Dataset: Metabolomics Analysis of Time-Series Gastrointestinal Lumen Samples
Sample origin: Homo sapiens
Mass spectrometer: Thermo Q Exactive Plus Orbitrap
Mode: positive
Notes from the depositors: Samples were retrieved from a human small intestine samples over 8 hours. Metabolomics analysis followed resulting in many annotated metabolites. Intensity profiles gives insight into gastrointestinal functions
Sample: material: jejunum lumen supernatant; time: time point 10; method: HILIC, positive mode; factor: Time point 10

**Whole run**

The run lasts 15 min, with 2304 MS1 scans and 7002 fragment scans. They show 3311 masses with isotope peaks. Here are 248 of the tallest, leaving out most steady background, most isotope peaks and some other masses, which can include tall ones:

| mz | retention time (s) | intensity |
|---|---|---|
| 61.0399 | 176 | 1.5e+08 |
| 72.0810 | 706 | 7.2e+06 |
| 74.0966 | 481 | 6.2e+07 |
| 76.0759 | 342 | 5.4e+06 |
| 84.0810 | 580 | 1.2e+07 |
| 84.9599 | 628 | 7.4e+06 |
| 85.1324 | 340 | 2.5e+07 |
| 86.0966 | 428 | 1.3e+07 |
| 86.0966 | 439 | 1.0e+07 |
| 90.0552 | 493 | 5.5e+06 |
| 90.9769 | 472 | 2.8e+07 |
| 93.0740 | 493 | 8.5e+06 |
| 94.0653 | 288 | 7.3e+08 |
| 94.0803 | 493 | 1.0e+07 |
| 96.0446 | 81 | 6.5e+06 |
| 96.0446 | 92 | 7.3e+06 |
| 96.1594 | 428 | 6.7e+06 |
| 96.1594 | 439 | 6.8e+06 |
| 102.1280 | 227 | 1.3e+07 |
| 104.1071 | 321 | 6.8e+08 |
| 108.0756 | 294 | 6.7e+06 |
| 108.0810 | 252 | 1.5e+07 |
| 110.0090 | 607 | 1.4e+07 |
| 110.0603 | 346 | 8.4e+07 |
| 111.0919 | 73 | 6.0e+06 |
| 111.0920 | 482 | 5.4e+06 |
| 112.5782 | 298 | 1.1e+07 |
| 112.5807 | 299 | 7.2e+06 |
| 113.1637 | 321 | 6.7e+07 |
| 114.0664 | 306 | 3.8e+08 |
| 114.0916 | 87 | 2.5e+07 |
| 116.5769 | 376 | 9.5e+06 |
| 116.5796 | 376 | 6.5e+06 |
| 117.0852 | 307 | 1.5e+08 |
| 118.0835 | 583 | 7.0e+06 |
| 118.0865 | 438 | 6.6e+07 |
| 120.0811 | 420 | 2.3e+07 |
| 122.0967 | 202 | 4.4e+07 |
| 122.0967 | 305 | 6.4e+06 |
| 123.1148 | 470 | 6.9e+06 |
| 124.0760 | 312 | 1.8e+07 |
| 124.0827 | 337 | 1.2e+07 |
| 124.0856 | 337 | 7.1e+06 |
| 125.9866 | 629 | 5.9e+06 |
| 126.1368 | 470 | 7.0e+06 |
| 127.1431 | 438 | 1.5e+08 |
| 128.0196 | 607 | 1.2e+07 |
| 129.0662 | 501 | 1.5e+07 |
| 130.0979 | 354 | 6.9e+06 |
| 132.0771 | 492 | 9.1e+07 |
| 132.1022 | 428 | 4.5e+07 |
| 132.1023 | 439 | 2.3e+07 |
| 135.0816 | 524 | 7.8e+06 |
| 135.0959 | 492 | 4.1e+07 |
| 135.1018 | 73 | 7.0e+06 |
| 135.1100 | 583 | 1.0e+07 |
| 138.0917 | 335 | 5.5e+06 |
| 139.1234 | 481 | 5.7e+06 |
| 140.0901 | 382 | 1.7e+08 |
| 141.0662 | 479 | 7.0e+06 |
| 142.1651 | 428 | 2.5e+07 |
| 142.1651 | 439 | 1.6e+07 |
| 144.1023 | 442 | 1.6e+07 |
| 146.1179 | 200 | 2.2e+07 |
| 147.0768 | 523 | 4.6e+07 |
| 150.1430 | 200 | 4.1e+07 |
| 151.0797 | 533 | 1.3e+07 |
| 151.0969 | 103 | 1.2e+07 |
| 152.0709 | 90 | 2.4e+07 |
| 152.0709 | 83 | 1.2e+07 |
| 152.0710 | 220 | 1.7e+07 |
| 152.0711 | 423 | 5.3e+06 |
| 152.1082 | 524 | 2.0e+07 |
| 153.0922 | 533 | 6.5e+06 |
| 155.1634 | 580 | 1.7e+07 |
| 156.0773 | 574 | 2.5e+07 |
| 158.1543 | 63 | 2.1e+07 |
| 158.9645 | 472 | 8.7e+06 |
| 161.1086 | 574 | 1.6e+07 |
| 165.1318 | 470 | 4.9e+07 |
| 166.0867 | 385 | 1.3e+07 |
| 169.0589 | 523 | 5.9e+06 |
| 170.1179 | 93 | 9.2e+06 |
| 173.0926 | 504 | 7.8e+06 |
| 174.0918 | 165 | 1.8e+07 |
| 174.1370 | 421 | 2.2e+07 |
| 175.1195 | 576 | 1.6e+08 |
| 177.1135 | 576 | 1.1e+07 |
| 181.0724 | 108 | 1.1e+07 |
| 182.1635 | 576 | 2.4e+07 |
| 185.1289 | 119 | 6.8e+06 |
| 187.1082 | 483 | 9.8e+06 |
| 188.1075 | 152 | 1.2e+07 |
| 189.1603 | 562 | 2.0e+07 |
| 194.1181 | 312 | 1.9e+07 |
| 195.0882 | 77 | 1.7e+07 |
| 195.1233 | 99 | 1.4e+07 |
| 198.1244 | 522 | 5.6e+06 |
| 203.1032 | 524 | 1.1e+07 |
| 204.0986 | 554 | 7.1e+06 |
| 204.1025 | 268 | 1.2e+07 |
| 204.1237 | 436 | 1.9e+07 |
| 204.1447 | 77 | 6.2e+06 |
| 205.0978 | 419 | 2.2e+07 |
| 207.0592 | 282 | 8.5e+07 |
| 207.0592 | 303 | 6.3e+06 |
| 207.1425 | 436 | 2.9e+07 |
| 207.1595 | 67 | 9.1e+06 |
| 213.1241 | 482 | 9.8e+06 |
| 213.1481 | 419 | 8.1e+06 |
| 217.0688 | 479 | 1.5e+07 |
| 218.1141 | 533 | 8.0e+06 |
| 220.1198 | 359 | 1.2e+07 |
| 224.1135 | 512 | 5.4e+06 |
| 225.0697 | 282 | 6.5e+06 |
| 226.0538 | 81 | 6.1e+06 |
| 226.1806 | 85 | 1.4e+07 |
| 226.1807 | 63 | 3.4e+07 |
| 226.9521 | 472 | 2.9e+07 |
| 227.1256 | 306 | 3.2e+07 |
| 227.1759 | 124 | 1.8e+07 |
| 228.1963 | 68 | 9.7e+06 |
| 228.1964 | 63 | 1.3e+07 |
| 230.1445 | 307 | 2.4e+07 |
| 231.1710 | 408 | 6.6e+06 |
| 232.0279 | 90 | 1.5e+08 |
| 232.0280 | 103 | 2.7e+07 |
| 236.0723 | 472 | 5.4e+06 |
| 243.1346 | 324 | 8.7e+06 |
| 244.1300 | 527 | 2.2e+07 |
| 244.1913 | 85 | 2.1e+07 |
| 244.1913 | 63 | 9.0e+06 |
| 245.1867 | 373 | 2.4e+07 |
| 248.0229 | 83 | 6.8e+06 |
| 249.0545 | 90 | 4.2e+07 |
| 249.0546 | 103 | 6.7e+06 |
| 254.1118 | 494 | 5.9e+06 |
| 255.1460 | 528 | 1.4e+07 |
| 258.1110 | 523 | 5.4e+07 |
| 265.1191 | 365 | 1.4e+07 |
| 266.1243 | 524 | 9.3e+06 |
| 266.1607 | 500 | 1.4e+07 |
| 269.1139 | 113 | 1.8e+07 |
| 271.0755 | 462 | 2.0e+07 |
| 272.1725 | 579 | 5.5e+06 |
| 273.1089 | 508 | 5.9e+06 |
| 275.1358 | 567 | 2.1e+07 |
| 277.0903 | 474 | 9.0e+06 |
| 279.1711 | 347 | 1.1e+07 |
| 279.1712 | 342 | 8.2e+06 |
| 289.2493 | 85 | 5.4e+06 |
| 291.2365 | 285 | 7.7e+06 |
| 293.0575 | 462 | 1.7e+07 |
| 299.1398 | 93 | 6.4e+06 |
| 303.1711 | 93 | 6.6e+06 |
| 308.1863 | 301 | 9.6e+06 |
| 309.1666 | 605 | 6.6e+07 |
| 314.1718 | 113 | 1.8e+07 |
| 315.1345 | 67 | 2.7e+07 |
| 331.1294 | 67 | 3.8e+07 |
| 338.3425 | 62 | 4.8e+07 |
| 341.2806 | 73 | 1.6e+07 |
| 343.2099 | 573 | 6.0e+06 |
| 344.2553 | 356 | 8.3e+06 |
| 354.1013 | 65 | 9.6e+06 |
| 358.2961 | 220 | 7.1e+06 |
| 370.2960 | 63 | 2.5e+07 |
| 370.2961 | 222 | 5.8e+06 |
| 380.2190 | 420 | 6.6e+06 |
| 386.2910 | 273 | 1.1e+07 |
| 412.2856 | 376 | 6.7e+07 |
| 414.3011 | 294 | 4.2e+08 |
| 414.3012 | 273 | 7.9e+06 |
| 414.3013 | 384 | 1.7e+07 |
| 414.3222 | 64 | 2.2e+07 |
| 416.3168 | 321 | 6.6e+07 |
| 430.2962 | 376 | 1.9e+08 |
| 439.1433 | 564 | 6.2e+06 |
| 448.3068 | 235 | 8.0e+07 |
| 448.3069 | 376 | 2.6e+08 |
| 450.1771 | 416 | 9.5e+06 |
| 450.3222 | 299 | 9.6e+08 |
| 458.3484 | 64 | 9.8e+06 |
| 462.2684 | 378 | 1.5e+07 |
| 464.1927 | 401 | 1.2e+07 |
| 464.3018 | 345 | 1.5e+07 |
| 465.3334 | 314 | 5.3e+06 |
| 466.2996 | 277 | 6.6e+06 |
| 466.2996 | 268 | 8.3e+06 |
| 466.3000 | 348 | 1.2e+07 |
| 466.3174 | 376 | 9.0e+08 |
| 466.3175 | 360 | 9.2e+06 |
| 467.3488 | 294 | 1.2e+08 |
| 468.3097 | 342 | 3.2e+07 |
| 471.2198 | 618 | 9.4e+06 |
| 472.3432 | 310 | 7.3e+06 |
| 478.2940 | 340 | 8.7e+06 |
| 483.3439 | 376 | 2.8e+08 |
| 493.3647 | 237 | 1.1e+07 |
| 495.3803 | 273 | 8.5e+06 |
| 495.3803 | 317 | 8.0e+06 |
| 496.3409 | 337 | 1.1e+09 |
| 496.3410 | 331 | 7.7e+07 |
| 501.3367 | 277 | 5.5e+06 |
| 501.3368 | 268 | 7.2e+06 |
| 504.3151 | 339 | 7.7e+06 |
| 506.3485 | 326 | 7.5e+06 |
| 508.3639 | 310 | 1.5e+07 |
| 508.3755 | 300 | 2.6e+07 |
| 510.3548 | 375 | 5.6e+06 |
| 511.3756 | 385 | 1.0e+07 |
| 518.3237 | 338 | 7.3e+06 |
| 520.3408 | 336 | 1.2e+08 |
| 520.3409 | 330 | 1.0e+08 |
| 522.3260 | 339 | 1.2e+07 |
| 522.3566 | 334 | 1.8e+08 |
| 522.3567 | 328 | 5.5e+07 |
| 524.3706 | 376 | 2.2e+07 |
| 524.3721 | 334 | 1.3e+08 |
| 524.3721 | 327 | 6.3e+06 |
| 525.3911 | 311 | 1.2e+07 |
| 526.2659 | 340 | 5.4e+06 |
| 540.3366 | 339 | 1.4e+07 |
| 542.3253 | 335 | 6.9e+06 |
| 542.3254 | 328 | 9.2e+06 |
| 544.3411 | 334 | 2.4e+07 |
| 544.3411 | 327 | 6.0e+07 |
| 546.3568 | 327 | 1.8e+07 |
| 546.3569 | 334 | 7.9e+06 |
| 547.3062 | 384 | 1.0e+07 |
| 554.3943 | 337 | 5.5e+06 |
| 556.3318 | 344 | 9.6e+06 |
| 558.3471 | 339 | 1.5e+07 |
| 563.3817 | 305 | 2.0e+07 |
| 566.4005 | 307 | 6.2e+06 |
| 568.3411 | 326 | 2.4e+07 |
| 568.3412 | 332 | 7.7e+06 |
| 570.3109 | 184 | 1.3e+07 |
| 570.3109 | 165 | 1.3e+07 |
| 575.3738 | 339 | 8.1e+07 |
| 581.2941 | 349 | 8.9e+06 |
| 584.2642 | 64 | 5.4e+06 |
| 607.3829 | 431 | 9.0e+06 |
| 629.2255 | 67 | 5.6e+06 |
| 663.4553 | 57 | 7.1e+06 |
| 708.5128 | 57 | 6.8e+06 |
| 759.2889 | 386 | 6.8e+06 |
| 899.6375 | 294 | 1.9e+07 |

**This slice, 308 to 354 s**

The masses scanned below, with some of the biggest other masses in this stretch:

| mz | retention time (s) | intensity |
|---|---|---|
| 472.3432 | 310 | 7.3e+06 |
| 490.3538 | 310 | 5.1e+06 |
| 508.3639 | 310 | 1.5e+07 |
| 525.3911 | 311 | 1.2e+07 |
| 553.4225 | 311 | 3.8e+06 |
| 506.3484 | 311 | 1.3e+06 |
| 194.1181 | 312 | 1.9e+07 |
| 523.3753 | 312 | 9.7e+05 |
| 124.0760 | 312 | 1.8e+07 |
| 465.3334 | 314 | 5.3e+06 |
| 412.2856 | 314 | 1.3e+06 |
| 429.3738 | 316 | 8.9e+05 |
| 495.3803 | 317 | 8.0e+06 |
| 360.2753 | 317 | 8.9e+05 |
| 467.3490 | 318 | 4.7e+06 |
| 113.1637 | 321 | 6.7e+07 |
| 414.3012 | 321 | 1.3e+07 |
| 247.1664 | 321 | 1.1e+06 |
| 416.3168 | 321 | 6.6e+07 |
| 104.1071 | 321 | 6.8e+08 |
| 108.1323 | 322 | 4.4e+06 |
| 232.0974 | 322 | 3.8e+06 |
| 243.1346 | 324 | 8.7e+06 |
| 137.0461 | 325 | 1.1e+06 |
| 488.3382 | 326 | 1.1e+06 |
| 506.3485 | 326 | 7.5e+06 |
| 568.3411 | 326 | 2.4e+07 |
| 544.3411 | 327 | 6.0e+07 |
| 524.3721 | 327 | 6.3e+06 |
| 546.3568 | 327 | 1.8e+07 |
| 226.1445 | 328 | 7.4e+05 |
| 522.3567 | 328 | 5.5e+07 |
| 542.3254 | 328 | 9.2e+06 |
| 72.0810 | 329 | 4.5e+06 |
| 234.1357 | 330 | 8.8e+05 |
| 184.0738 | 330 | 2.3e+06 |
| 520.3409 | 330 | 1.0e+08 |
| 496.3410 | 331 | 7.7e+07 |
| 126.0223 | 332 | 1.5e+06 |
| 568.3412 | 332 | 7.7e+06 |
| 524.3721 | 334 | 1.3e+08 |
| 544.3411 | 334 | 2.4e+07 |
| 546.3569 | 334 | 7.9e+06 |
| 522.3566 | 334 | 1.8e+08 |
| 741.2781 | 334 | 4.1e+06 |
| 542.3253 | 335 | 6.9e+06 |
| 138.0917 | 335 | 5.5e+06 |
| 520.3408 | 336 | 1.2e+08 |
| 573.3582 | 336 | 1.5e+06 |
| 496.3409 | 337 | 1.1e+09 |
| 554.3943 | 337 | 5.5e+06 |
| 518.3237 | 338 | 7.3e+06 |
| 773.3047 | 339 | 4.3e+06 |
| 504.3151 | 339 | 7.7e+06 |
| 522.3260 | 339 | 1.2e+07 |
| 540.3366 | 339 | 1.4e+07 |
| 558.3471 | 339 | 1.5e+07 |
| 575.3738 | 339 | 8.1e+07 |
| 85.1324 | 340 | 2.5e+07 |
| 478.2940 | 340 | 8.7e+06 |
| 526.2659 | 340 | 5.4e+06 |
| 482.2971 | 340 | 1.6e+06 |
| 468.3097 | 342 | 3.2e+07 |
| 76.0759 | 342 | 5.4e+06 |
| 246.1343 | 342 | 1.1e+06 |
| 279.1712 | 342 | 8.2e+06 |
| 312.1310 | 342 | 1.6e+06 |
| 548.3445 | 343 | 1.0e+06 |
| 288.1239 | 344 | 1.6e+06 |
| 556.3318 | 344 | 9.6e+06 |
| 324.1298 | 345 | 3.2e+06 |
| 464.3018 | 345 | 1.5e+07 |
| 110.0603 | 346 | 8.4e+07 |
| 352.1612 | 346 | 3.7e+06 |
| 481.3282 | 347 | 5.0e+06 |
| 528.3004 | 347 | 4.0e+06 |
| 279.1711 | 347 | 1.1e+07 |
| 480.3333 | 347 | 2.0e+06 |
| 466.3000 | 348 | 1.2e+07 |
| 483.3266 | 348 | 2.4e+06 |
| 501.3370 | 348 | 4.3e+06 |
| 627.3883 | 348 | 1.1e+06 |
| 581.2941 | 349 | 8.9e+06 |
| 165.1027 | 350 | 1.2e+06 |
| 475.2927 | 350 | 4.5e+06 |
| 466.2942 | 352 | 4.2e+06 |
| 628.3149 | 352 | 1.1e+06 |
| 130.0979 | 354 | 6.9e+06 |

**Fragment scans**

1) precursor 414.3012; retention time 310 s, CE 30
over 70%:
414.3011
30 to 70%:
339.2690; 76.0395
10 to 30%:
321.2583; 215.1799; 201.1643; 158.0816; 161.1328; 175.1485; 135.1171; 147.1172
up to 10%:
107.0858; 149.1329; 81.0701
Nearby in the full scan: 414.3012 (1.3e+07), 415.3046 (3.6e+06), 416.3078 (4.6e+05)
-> Composition C26H40NO3+; not identified further. Class: Steroids and steroid derivatives. May be an in-source fragment.
Peak formulas, by exact mass: 76.0395 C2H6NO2+; 81.0701 C6H9+; 107.0858 C8H11+; 135.1171 C10H15+; 147.1172 C11H15+; 149.1329 C11H17+; 158.0816 C7H12NO3+; 161.1328 C12H17+; 175.1485 C13H19+; 201.1643 C15H21+; 215.1799 C16H23+; 321.2583 C24H33+ (loss of C2H7NO3); 339.2690 C24H35O+ (loss of C2H5NO2); 414.3011 C26H40NO3+ precursor

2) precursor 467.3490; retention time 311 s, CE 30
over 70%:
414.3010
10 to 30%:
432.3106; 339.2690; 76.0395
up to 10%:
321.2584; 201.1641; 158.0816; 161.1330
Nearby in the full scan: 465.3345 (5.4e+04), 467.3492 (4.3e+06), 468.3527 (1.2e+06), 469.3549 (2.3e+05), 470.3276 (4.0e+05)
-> Level 3: C26H43NO5 | [M+NH4]+ | Glycoursodeoxycholic acid or isomer | CC(CCC(=O)NCC(=O)O)C1CCC2C3C(O)CC4CC(O)CCC4(C)C3CCC12C.
Peak formulas, by exact mass: 76.0395 C2H6NO2+; 158.0816 C7H12NO3+; 161.1330 C12H17+; 201.1641 C15H21+; 321.2584 C24H33+; 339.2690 C24H35O+; 414.3010 C26H40NO3+ (loss of 2 H2O + NH3); 432.3106 C26H42NO4+ (loss of H2O + NH3)

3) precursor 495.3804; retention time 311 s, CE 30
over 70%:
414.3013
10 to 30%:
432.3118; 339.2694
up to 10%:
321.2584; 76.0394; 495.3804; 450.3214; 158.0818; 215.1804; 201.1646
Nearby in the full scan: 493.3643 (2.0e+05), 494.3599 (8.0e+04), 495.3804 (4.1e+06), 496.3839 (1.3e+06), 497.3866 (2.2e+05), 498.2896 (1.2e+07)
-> Ion C28H51N2O5+, likely [M+NH4]+ of C28H47NO5; structure open. Class: Steroids and steroid derivatives.
Candidates for C28H47NO5 [M+NH4]+, with the chance of each: CCOC(=O)CNC(=O)CCC(C)C1CCC2C3CCC4CC(O)CCC4(C)C3CC(O)C12C: 6%; CCOC(=O)CNC(=O)CCC(C)C1CCC2C3C(O)CC4CC(O)CCC4(C)C3CCC12C: 6%; CCOC1CCC2(C)C(C1)CC(O)C1C2CCC2(C)C(C(C)CCC(=O)NCC(=O)O)CCC12 (in silico): 3%; something else: 85%
Peak formulas, by exact mass: 76.0394 C2H6NO2+; 158.0818 C7H12NO3+; 215.1804 C16H23+; 414.3013 C26H40NO3+; 432.3118 C26H42NO4+; 450.3214 C26H44NO5+ (loss of C2H7N); 495.3804 C28H51N2O5+ precursor

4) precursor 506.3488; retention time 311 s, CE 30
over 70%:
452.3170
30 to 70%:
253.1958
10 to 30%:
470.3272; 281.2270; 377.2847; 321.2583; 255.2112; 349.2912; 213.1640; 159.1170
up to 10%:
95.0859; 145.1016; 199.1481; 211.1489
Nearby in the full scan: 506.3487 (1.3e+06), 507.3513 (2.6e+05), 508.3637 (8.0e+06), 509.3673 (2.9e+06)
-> Composition C29H48NO6+; not identified further. Class: Steroids and steroid derivatives.
Peak formulas, by exact mass: 95.0859 C7H11+; 145.1016 C11H13+; 159.1170 C12H15+; 199.1481 C15H19+; 211.1489 C16H19+; 213.1640 C16H21+; 253.1958 C19H25+; 255.2112 C19H27+; 281.2270 C21H29+; 377.2847 C27H37O+; 452.3170 C29H42NO3+ (loss of 3 H2O); 470.3272 C29H44NO4+ (loss of 2 H2O)

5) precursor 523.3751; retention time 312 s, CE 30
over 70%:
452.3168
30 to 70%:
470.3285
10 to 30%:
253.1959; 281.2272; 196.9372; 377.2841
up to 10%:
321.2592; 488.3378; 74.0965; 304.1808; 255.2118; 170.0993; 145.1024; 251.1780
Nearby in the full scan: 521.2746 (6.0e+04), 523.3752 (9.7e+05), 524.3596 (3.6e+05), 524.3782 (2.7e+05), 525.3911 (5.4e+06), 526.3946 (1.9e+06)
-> Ion C29H51N2O6+, likely [M+NH4]+ of C29H47NO6; structure open. Class: Steroids and steroid derivatives.
Peak formulas, by exact mass: 74.0965 C4H12N+; 253.1959 C19H25+; 255.2118 C19H27+; 281.2272 C21H29+; 377.2841 C27H37O+; 452.3168 C29H42NO3+; 470.3285 C29H44NO4+ (loss of 2 H2O + NH3); 488.3378 C29H46NO5+ (loss of H2O + NH3)

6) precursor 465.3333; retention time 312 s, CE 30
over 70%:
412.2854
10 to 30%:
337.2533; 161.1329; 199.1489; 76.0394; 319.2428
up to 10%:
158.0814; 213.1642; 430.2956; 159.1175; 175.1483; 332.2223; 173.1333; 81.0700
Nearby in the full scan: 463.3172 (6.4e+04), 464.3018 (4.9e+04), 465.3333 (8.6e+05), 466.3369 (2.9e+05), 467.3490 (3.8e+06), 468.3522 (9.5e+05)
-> Composition C26H45N2O5+; not identified further. Class: Steroids and steroid derivatives.
Candidates for C26H41NO5 [M+NH4]+, with the chance of each: CC(CCC(=O)NCC(=O)O)C1CCC2C3C(O)C=C4CC(O)CCC4(C)C3CCC12C: 37%; something else: 63%
Peak formulas, by exact mass: 76.0394 C2H6NO2+; 81.0700 C6H9+; 158.0814 C7H12NO3+; 159.1175 C12H15+; 161.1329 C12H17+; 173.1333 C13H17+; 175.1483 C13H19+; 199.1489 C15H19+; 213.1642 C16H21+; 319.2428 C24H31+; 332.2223 C20H30NO3+; 337.2533 C24H33O+; 412.2854 C26H38NO3+ (loss of 2 H2O + NH3); 430.2956 C26H40NO4+ (loss of H2O + NH3)

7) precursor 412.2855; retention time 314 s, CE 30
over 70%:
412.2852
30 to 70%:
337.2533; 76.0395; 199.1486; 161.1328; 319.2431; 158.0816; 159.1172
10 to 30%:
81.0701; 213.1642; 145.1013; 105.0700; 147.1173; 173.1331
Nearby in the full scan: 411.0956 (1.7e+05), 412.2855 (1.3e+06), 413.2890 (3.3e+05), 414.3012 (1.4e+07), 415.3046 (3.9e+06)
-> Appears at about the same time as scan 6, which has this ion among its fragments, so it may be a piece broken off in the ion source. Going by this scan only: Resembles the [M+H-2H2O]+ spectrum of Glycoursodeoxycholic acid (CC(CCC(=O)NCC(=O)O)C1CCC2C3C(O)CC4CC(O)CCC4(C)C3CCC12C, m/z 414.3003); the precursor differs by -H2. That gives C26H38NO3+. Treat the relationship as a lead only.
Peak formulas, by exact mass: 76.0395 C2H6NO2+; 81.0701 C6H9+; 105.0700 C8H9+; 145.1013 C11H13+; 147.1173 C11H15+; 158.0816 C7H12NO3+; 159.1172 C12H15+; 161.1328 C12H17+; 173.1331 C13H17+; 199.1486 C15H19+; 213.1642 C16H21+; 319.2431 C24H31+ (loss of C2H7NO3); 337.2533 C24H33O+ (loss of C2H5NO2); 412.2852 C26H38NO3+ precursor

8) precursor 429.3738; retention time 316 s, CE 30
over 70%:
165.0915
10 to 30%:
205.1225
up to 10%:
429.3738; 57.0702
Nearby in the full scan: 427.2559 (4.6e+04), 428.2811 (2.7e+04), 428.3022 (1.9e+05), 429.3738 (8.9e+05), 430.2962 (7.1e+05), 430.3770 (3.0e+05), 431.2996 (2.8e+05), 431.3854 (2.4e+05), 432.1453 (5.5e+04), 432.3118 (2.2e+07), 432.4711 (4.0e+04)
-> Composition C29H49O2+; not identified further. Class: Prenol lipids.
Peak formulas, by exact mass: 165.0915 C10H13O2+; 205.1225 C13H17O2+; 429.3738 C29H49O2+ precursor

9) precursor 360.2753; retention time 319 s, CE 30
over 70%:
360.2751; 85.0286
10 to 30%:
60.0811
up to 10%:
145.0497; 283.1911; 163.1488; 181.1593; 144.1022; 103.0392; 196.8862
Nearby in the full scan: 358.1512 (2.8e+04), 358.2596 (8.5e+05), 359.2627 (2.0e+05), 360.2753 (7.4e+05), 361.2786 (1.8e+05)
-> acylcarnitine; CAR 12:0;O; C19H37NO5; [M+H]+. Only the carbons, unsaturation and extra oxygens of the chain are known.
Peak formulas, by exact mass: 60.0811 C3H10N+; 85.0286 C4H5O2+; 145.0497 C6H9O4+; 163.1488 C12H19+; 181.1593 C12H21O+; 283.1911 C16H27O4+; 360.2751 C19H38NO5+ precursor

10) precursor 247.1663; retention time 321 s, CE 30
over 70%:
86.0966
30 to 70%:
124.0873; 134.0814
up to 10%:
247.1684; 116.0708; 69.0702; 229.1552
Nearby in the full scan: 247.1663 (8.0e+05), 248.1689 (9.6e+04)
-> Composition C11H23N2O4+; not identified further.
Peak formulas, by exact mass: 69.0702 C5H9+; 86.0966 C5H12N+; 116.0708 C5H10NO2+; 134.0814 C5H12NO3+; 247.1684 C11H23N2O4+ precursor

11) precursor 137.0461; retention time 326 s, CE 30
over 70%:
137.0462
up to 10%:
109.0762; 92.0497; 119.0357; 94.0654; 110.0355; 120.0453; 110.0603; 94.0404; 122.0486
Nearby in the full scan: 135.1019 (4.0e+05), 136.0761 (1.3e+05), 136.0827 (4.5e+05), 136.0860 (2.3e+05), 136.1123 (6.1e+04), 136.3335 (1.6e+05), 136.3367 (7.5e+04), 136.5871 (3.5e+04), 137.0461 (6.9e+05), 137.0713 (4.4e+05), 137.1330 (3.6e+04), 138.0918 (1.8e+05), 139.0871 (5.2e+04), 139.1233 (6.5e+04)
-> Ion C5H5N4O+, likely [M+H]+ of C5H4N4O; structure open.

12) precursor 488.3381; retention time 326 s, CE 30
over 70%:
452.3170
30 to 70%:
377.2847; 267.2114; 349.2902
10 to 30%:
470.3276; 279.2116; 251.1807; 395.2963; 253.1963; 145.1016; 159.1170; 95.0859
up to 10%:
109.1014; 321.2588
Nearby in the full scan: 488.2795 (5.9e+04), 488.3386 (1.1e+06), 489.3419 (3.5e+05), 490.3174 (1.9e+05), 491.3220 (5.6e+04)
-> Composition C29H46NO5+; not identified further. Class: Steroids and steroid derivatives.
Peak formulas, by exact mass: 95.0859 C7H11+; 109.1014 C8H13+; 145.1016 C11H13+; 159.1170 C12H15+; 251.1807 C19H23+; 253.1963 C19H25+; 267.2114 C20H27+; 279.2116 C21H27+; 321.2588 C24H33+; 349.2902 C26H37+; 377.2847 C27H37O+; 395.2963 C27H39O2+ (loss of C2H7NO3); 452.3170 C29H42NO3+ (loss of 2 H2O); 470.3276 C29H44NO4+ (loss of H2O)

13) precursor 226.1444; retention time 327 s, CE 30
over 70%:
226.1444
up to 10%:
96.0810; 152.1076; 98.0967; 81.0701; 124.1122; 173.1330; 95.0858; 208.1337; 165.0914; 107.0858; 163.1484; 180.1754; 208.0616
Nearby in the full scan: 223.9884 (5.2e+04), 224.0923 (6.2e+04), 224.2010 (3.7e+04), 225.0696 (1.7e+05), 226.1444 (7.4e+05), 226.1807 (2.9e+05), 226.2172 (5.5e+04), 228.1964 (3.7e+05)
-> Composition C12H20NO3+; not identified further.
Peak formulas, by exact mass: 81.0701 C6H9+; 95.0858 C7H11+; 96.0810 C6H10N+; 98.0967 C6H12N+; 107.0858 C8H11+; 124.1122 C8H14N+; 152.1076 C9H14NO+ (loss of C3H6O2); 165.0914 C10H13O2+ (loss of C2H7NO); 208.1337 C12H18NO2+ (loss of H2O); 226.1444 C12H20NO3+ precursor

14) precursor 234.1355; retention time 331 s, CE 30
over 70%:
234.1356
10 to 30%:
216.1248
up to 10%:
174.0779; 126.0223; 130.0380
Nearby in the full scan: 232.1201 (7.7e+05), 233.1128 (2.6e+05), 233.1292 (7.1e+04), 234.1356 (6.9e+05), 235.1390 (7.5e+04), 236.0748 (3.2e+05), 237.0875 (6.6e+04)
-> Composition C11H16N5O+; not identified further.
Peak formulas, by exact mass: 174.0779 C8H8N5+ (loss of C3H8O); 216.1248 C11H14N5+ (loss of H2O); 234.1356 C11H16N5O+ precursor

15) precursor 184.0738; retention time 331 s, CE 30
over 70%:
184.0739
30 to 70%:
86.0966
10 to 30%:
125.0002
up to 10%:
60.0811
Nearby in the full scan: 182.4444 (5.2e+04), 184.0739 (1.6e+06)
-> [M]+ of C5H15NO4P; best candidate, uncertain: Phosphocholine, C[N+](C)(C)CCOP(=O)([O-])O.
Candidates for C5H14NO4P [M]+, with the chance of each: Phosphocholine, C[N+](C)(C)CCOP(=O)([O-])O: 70%; something else: 30%
Peak formulas, by exact mass: 60.0811 C3H10N+; 86.0966 C5H12N+ (loss of H3PO4); 125.0002 C2H6O4P+ (loss of C3H9N); 184.0739 C5H15NO4P+ precursor

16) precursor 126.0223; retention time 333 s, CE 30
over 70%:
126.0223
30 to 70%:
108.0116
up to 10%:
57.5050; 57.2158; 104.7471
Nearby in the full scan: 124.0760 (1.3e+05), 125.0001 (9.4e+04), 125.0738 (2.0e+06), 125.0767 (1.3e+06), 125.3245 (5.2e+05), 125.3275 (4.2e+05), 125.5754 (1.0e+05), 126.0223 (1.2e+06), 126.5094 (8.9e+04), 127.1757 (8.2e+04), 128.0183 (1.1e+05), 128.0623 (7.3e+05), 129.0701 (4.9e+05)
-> Composition C2H8NO3S+; not identified further. This scan alone may not settle the call.
Candidates for C2H7NO3S [M+H]+, with the chance of each: Taurine, NCCS(=O)(=O)O: 17%; something else: 83%
Peak formulas, by exact mass: 108.0116 C2H6NO2S+ (loss of H2O); 126.0223 C2H8NO3S+ precursor

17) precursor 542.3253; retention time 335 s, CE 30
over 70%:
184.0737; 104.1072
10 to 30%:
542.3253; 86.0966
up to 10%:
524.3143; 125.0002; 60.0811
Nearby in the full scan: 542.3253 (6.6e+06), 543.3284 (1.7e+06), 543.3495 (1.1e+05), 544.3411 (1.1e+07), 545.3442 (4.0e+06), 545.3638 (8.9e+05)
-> Composition C26H50NNaO7P+; not identified further. Class: Glycerophospholipids. This ion alone may not settle the call.
Peak formulas, by exact mass: 60.0811 C3H10N+; 86.0966 C5H12N+; 104.1072 C5H14NO+; 542.3253 C26H50NNaO7P+ precursor

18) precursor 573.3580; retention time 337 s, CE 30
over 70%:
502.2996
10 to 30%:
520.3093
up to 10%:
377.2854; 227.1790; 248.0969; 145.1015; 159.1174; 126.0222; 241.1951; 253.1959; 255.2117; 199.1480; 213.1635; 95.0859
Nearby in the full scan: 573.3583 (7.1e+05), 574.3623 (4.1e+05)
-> Ion C29H53N2O7S+, likely [M+NH4]+ of C29H49NO7S; structure open. Class: Steroids and steroid derivatives.
Candidates for C29H49NO7S [M+NH4]+, with the chance of each: CC(=CCCC(C)C1CCC2C3C(O)CC4CC(O)CCC4(C)C3CC(O)C12C)C(=O)NCCS(=O)(=O)O (in silico): 15%; something else: 85%
Peak formulas, by exact mass: 126.0222 C2H8NO3S+; 145.1015 C11H13+; 159.1174 C12H15+; 241.1951 C18H25+; 502.2996 C29H44NO4S+; 520.3093 C29H46NO5S+ (loss of 2 H2O + NH3)

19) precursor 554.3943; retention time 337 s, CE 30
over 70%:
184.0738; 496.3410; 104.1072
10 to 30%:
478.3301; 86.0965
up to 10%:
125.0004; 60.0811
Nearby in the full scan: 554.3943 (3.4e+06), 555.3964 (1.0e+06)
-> Ion C26H57N3O7P+, likely [M+NH4]+ of C26H53N2O7P; structure open.
Peak formulas, by exact mass: 86.0965 C5H12N+; 104.1072 C5H14NO+; 184.0738 C5H15NO4P+; 478.3301 C24H49NO6P+ (loss of C2H8N2O); 496.3410 C24H51NO7P+ (loss of C2H6N2)

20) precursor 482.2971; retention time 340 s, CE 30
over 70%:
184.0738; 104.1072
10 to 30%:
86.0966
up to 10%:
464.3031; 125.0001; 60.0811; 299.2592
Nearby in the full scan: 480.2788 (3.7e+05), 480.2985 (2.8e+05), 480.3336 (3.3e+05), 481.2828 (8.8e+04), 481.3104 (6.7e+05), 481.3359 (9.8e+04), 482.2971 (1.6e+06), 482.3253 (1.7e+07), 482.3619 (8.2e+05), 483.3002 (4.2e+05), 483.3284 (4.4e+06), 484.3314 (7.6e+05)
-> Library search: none. Formula: undetermined. Small ions: 104.1072 C5H14NO+, 86.0966 C5H12N+. Often a marker: 104.1072 (choline); isomers are possible. The spectrum may be mixed.

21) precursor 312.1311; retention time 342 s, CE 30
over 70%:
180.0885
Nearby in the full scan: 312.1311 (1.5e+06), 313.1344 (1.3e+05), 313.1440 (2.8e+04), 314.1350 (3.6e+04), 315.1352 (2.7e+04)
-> Composition C12H18N5O5+; not identified further.
Candidates for C12H17N5O5 [M+H]+, with the chance of each: N2,N2-Dimethylguanosine, CN(C)c1nc2c(ncn2C2OC(CO)C(O)C2O)c(=O)[nH]1: 14%; something else: 86%
Peak formulas, by exact mass: 180.0885 C7H10N5O+

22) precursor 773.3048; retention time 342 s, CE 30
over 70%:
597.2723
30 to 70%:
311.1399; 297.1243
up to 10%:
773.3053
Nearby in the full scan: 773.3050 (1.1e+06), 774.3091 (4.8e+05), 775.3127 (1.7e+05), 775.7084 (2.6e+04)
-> Ion C40H45N4O12+, likely [M+H]+ of C40H44N4O12; structure open. Class: Tetrapyrroles and derivatives.
Candidates for C40H44N4O12 [M+H]+, with the chance of each: C=CC1=C(C)C(C=c2[nH]c(=Cc3[nH]c(C=C4NC(=O)C(C)=C4C=C)c(C)c3CCC(=O)OC3OC(C(=O)O)C(O)C(O)C3O)c(CCC(=O)OC)c2C)=NC1=O (in silico): 7%; C=CC1=C(C)C(=Cc2[nH]c(C=c3[nH]c(=CC4=NC(=O)C(C)=C4C=C)c(C)c3CCC(=O)OC)c(CCC(=O)OC3OC(C(=O)O)C(O)C(O)C3O)c2C)NC1=O (in silico): 4%; something else: 89%
Peak formulas, by exact mass: 297.1243 C17H17N2O3+; 311.1399 C18H19N2O3+; 597.2723 C34H37N4O6+; 773.3053 C40H45N4O12+ precursor

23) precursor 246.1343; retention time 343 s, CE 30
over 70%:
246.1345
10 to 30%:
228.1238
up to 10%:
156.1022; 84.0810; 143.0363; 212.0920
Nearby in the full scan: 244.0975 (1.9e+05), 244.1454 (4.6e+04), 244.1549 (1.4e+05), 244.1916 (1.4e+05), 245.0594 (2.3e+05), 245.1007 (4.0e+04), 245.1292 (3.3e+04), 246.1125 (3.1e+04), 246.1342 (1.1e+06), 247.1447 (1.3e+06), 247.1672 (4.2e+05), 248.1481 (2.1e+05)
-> Composition C11H20NO5+; not identified further.
Peak formulas, by exact mass: 84.0810 C5H10N+; 156.1022 C8H14NO2+ (loss of C3H6O3); 212.0920 C10H14NO4+; 228.1238 C11H18NO4+ (loss of H2O); 246.1345 C11H20NO5+ precursor

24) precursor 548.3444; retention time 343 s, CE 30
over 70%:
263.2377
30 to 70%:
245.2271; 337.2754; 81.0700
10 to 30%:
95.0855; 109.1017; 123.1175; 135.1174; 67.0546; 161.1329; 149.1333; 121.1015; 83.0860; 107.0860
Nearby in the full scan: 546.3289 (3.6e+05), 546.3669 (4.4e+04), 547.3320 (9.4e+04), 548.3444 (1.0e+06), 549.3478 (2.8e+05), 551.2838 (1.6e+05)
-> Ion C27H50NO10+, likely [M+NH4]+ of C27H46O10; structure open. Class: Fatty Acyls.
Peak formulas, by exact mass: 67.0546 C5H7+; 81.0700 C6H9+; 83.0860 C6H11+; 95.0855 C7H11+; 107.0860 C8H11+; 109.1017 C8H13+; 121.1015 C9H13+; 123.1175 C9H15+; 135.1174 C10H15+; 149.1333 C11H17+; 161.1329 C12H17+; 245.2271 C18H29+; 263.2377 C18H31O+; 337.2754 C21H37O3+

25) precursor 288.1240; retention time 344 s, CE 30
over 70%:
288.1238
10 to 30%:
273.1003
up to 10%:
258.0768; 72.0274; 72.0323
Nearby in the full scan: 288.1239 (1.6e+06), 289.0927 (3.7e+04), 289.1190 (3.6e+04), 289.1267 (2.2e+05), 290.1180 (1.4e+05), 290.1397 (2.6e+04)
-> Ion C16H18NO4+, likely [M+H]+ of C16H17NO4; structure open.
Candidates for C16H17NO4 [M+H]+, with the chance of each: 7,8-dimethoxy-2,2-dimethyl-6H-pyrano[3,2-c]quinolin-5-one, COc1ccc2c3c(c(=O)[nH]c2c1OC)C=CC(C)(C)O3: 10%; 1,2,5,8-tetramethoxy-9H-carbazole, COc1ccc2c([nH]c3c(OC)ccc(OC)c32)c1OC: 10%; 1,2,7,8-tetramethoxy-9H-carbazole, COc1ccc2c([nH]c3c(OC)c(OC)ccc32)c1OC: 9%; 1,2,4,8-tetramethoxy-9H-carbazole, COc1cc(OC)c2c([nH]c3c(OC)cccc32)c1OC: 6%; something else: 65%
Peak formulas, by exact mass: 258.0768 C14H12NO4+ (loss of C2H6); 273.1003 C15H15NO4+•; 288.1238 C16H18NO4+ precursor

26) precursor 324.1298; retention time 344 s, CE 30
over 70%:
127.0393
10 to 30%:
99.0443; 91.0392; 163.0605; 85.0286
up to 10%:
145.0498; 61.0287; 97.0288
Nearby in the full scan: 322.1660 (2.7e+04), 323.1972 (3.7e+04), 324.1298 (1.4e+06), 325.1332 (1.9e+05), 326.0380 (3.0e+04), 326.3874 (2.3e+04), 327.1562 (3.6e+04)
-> Ion C12H22NO9+, likely [M+NH4]+ of C12H18O9; structure open.
Peak formulas, by exact mass: 61.0287 C2H5O2+; 85.0286 C4H5O2+; 91.0392 C3H7O3+; 97.0288 C5H5O2+; 99.0443 C5H7O2+; 127.0393 C6H7O3+; 145.0498 C6H9O4+; 163.0605 C6H11O5+

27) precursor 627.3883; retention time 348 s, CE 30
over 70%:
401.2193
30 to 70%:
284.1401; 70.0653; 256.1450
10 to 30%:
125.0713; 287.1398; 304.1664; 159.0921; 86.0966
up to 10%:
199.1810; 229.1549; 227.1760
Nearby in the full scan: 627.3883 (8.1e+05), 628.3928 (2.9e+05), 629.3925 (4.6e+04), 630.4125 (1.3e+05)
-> Ion C33H51N6O6+, likely [M+H]+ of C33H50N6O6; structure open. Class: Polypeptides.
Candidates for C33H50N6O6 [M+H]+, with the chance of each: CCC(C)C(N)C(=O)NC(C(=O)N1CCCC1C(=O)NC(Cc1c[nH]c2ccccc12)C(=O)NC(C(=O)O)C(C)C)C(C)CC (in silico): 8%; CCC(C)C(NC(=O)C(N)CC(C)C)C(=O)N1CCCC1C(=O)NC(Cc1c[nH]c2ccccc12)C(=O)NC(C(=O)O)C(C)C (in silico): 7%; something else: 85%
Peak formulas, by exact mass: 70.0653 C4H8N+; 86.0966 C5H12N+; 125.0713 C6H9N2O+; 159.0921 C10H11N2+; 199.1810 C11H23N2O+; 229.1549 C11H21N2O3+; 256.1450 C15H18N3O+; 284.1401 C16H18N3O2+; 287.1398 C16H19N2O3+; 304.1664 C16H22N3O3+; 401.2193 C21H29N4O4+

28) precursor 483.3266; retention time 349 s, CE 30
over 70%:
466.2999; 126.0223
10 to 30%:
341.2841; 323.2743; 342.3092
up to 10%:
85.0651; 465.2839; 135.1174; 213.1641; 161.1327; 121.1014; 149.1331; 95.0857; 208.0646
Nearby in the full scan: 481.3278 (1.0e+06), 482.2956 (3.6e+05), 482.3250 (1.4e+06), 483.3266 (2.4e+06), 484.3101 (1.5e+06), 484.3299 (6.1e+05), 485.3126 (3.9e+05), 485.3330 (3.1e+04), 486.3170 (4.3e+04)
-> Composition C26H47N2O4S+; not identified further. Class: Steroids and steroid derivatives.
Peak formulas, by exact mass: 85.0651 C5H9O+; 95.0857 C7H11+; 121.1014 C9H13+; 126.0223 C2H8NO3S+; 135.1174 C10H15+; 149.1331 C11H17+; 161.1327 C12H17+; 208.0646 C7H14NO4S+; 213.1641 C16H21+; 323.2743 C24H35+; 341.2841 C24H37O+; 466.2999 C26H44NO4S+ (loss of NH3)

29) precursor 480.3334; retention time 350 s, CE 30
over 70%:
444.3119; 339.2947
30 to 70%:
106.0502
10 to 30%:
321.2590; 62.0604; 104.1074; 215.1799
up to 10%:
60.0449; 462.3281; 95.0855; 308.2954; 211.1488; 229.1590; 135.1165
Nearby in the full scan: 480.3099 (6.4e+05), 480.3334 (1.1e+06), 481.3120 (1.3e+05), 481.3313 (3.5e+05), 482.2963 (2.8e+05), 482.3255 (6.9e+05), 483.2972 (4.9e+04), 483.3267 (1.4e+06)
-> Ion formula probably C27H46NO6+. This ion alone may not settle the call.
Peak formulas, by exact mass: 60.0449 C2H6NO+; 62.0604 C2H8NO+; 95.0855 C7H11+; 104.1074 C5H14NO+; 106.0502 C3H8NO3+; 135.1165 C10H15+; 211.1488 C16H19+; 215.1799 C16H23+; 229.1590 C16H21O+; 308.2954 C20H38NO+; 321.2590 C24H33+; 444.3119 C27H42NO4+ (loss of 2 H2O)

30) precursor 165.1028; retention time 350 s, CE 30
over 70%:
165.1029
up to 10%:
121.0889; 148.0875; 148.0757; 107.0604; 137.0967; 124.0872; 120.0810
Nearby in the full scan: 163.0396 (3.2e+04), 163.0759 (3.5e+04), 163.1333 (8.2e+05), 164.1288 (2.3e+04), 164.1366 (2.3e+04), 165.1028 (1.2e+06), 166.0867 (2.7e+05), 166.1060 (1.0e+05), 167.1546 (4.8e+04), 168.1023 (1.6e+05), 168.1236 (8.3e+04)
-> Composition C9H13N2O+; not identified further.
Peak formulas, by exact mass: 107.0604 C6H7N2+ (loss of C3H6O); 120.0810 C8H10N+ (loss of CH3NO); 121.0889 C8H11N+•; 148.0757 C9H10NO+ (loss of NH3); 165.1029 C9H13N2O+ precursor

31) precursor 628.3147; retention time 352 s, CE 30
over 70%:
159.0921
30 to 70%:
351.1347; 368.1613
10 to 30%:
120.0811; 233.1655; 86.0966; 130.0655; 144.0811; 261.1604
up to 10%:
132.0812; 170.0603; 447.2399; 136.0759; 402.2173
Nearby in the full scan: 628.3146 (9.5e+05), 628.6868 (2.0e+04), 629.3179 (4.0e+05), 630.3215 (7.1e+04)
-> Ion C35H42N5O6+, likely [M+H]+ of C35H41N5O6; structure open. Class: Polypeptides.
Candidates for C35H41N5O6 [M+H]+, with the chance of each: CCC(C)C(NC(=O)C(N)Cc1ccccc1)C(=O)NC(Cc1c[nH]c2ccccc12)C(=O)NC(Cc1ccc(O)cc1)C(=O)O (in silico): 9%; CC(C)CC(NC(=O)C(N)Cc1ccccc1)C(=O)NC(Cc1c[nH]c2ccccc12)C(=O)NC(Cc1ccc(O)cc1)C(=O)O (in silico): 4%; something else: 87%
Peak formulas, by exact mass: 86.0966 C5H12N+; 120.0811 C8H10N+; 130.0655 C9H8N+; 132.0812 C9H10N+; 144.0811 C10H10N+; 159.0921 C10H11N2+; 170.0603 C11H8NO+; 233.1655 C14H21N2O+; 261.1604 C15H21N2O2+; 351.1347 C20H19N2O4+; 368.1613 C20H22N3O4+; 447.2399 C26H31N4O3+

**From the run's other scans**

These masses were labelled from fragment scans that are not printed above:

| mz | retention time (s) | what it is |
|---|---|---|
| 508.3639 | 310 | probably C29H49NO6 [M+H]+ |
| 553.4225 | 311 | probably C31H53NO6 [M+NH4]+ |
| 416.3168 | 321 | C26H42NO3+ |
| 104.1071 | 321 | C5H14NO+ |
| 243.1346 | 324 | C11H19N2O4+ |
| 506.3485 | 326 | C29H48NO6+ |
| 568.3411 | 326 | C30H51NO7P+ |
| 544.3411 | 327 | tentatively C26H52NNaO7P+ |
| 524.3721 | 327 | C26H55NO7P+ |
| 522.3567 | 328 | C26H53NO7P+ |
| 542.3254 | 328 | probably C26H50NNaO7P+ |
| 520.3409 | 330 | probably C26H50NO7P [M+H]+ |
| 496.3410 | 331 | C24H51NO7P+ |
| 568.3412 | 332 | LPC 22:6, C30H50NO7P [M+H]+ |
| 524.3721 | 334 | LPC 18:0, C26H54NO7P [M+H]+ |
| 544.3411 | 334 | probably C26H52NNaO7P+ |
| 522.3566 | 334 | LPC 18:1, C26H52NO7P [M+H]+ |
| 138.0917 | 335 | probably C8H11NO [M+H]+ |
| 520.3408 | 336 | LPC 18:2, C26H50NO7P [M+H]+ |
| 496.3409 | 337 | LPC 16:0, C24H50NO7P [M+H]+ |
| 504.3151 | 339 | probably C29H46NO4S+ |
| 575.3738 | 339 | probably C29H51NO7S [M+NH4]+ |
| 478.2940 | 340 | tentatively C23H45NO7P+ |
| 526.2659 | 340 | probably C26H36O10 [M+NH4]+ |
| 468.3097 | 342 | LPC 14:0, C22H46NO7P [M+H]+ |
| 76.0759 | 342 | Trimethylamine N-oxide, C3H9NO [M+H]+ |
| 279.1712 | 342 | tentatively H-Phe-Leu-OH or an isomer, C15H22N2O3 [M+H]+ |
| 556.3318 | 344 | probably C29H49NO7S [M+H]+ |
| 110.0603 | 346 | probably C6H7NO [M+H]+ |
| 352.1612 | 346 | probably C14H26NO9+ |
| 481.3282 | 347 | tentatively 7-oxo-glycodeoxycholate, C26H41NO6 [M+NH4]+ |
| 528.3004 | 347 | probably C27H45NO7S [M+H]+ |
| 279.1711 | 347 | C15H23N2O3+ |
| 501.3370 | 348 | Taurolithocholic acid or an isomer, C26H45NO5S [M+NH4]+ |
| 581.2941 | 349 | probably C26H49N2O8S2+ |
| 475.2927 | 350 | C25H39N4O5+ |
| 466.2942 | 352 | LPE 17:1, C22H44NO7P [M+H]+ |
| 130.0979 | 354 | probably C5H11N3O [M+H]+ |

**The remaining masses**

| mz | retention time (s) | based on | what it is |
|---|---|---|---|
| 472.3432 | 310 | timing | probably [M+H-2H2O]+ of the molecule that gives 508.3639 (C29H49NO6) |
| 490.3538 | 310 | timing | probably [M+H-H2O]+ of the molecule that gives 508.3639 (C29H49NO6) |
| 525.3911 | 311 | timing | probably [M+NH4]+ of the molecule that gives 508.3639 (C29H49NO6) |
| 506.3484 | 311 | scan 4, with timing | probably [M+H]+ of the molecule that gives 523.3753 (C29H47NO6) |
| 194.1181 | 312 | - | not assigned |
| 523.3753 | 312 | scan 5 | probably C29H47NO6 [M+NH4]+ |
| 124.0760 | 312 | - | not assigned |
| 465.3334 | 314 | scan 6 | C26H45N2O5+ |
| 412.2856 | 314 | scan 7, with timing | C26H38NO3+, probably an in-source fragment of the molecule that gives 465.3334 (C26H45N2O5+) |
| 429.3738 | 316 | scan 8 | C29H49O2+ |
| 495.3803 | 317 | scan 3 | probably C28H47NO5 [M+NH4]+ |
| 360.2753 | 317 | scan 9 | CAR 12:0;O, C19H37NO5 [M+H]+ |
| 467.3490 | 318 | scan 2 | tentatively Glycoursodeoxycholic acid or an isomer, C26H43NO5 [M+NH4]+ |
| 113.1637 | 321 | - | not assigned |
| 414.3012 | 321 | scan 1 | C26H40NO3+ |
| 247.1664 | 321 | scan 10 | C11H23N2O4+ |
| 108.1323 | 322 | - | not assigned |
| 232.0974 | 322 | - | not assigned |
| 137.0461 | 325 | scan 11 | probably C5H4N4O [M+H]+ |
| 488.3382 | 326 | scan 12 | C29H46NO5+ |
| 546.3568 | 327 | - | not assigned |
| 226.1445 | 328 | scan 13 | C12H20NO3+ |
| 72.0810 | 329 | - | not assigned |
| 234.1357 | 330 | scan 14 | C11H16N5O+ |
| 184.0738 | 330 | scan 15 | tentatively Phosphocholine, C5H15NO4P [M]+ |
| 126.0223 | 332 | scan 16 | probably C2H8NO3S+ |
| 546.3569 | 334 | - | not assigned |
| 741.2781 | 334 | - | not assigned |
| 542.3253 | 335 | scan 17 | probably C26H50NNaO7P+ |
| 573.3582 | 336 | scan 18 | probably C29H49NO7S [M+NH4]+ |
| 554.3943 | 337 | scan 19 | probably C26H53N2O7P [M+NH4]+ |
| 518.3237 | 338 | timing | probably [M+Na]+ of the molecule that gives 496.3409 (LPC 16:0) |
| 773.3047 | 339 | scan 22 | probably C40H44N4O12 [M+H]+ |
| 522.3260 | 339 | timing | probably [M+H-2H2O]+ of the molecule that gives 575.3738 (C29H51NO7S) |
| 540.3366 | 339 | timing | probably [M+H-H2O]+ of the molecule that gives 575.3738 (C29H51NO7S) |
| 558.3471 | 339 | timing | probably [M+H]+ of the molecule that gives 575.3738 (C29H51NO7S) |
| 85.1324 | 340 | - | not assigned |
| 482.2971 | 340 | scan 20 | not assigned |
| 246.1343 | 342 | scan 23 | C11H20NO5+ |
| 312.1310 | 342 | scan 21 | C12H18N5O5+ |
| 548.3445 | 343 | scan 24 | probably C27H46O10 [M+NH4]+ |
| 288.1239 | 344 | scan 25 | probably C16H17NO4 [M+H]+ |
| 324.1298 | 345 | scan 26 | probably C12H18O9 [M+NH4]+ |
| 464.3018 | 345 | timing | probably [M+H]+ of the molecule that gives 481.3282 (tentatively 7-oxo-glycodeoxycholate) |
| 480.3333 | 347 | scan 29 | tentatively C27H46NO6+ |
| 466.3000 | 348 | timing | probably [M+H-H2O]+ of the molecule that gives 501.3370 (Taurolithocholic acid or an isomer) |
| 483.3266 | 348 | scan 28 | C26H47N2O4S+ |
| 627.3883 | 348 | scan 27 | probably C33H50N6O6 [M+H]+ |
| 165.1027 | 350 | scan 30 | C9H13N2O+ |
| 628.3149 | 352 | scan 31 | probably C35H41N5O6 [M+H]+ |

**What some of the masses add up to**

- At 310 s, 4 masses probably come from one molecule, C29H49NO6: 508.3639 [M+H]+, 525.3911 [M+NH4]+, 490.3538 [M+H-H2O]+ and 472.3432 [M+H-2H2O]+.
- At 312 s, 2 masses probably come from one molecule, C29H47NO6: 523.3753 [M+NH4]+ and 506.3484 [M+H]+.
- At 337 s, 2 masses probably come from one molecule, LPC 16:0 (C24H50NO7P): 496.3409 [M+H]+ and 518.3237 [M+Na]+.
- At 339 s, 4 masses probably come from one molecule, C29H51NO7S: 575.3738 [M+NH4]+, 558.3471 [M+H]+, 540.3366 [M+H-H2O]+ and 522.3260 [M+H-2H2O]+.
- At 347 s, 2 masses probably come from one molecule, tentatively 7-oxo-glycodeoxycholate (C26H41NO6): 481.3282 [M+NH4]+ and 464.3018 [M+H]+.
- At 348 s, 2 masses probably come from one molecule, Taurolithocholic acid or an isomer (C26H45NO5S): 501.3370 [M+NH4]+ and 466.3000 [M+H-H2O]+.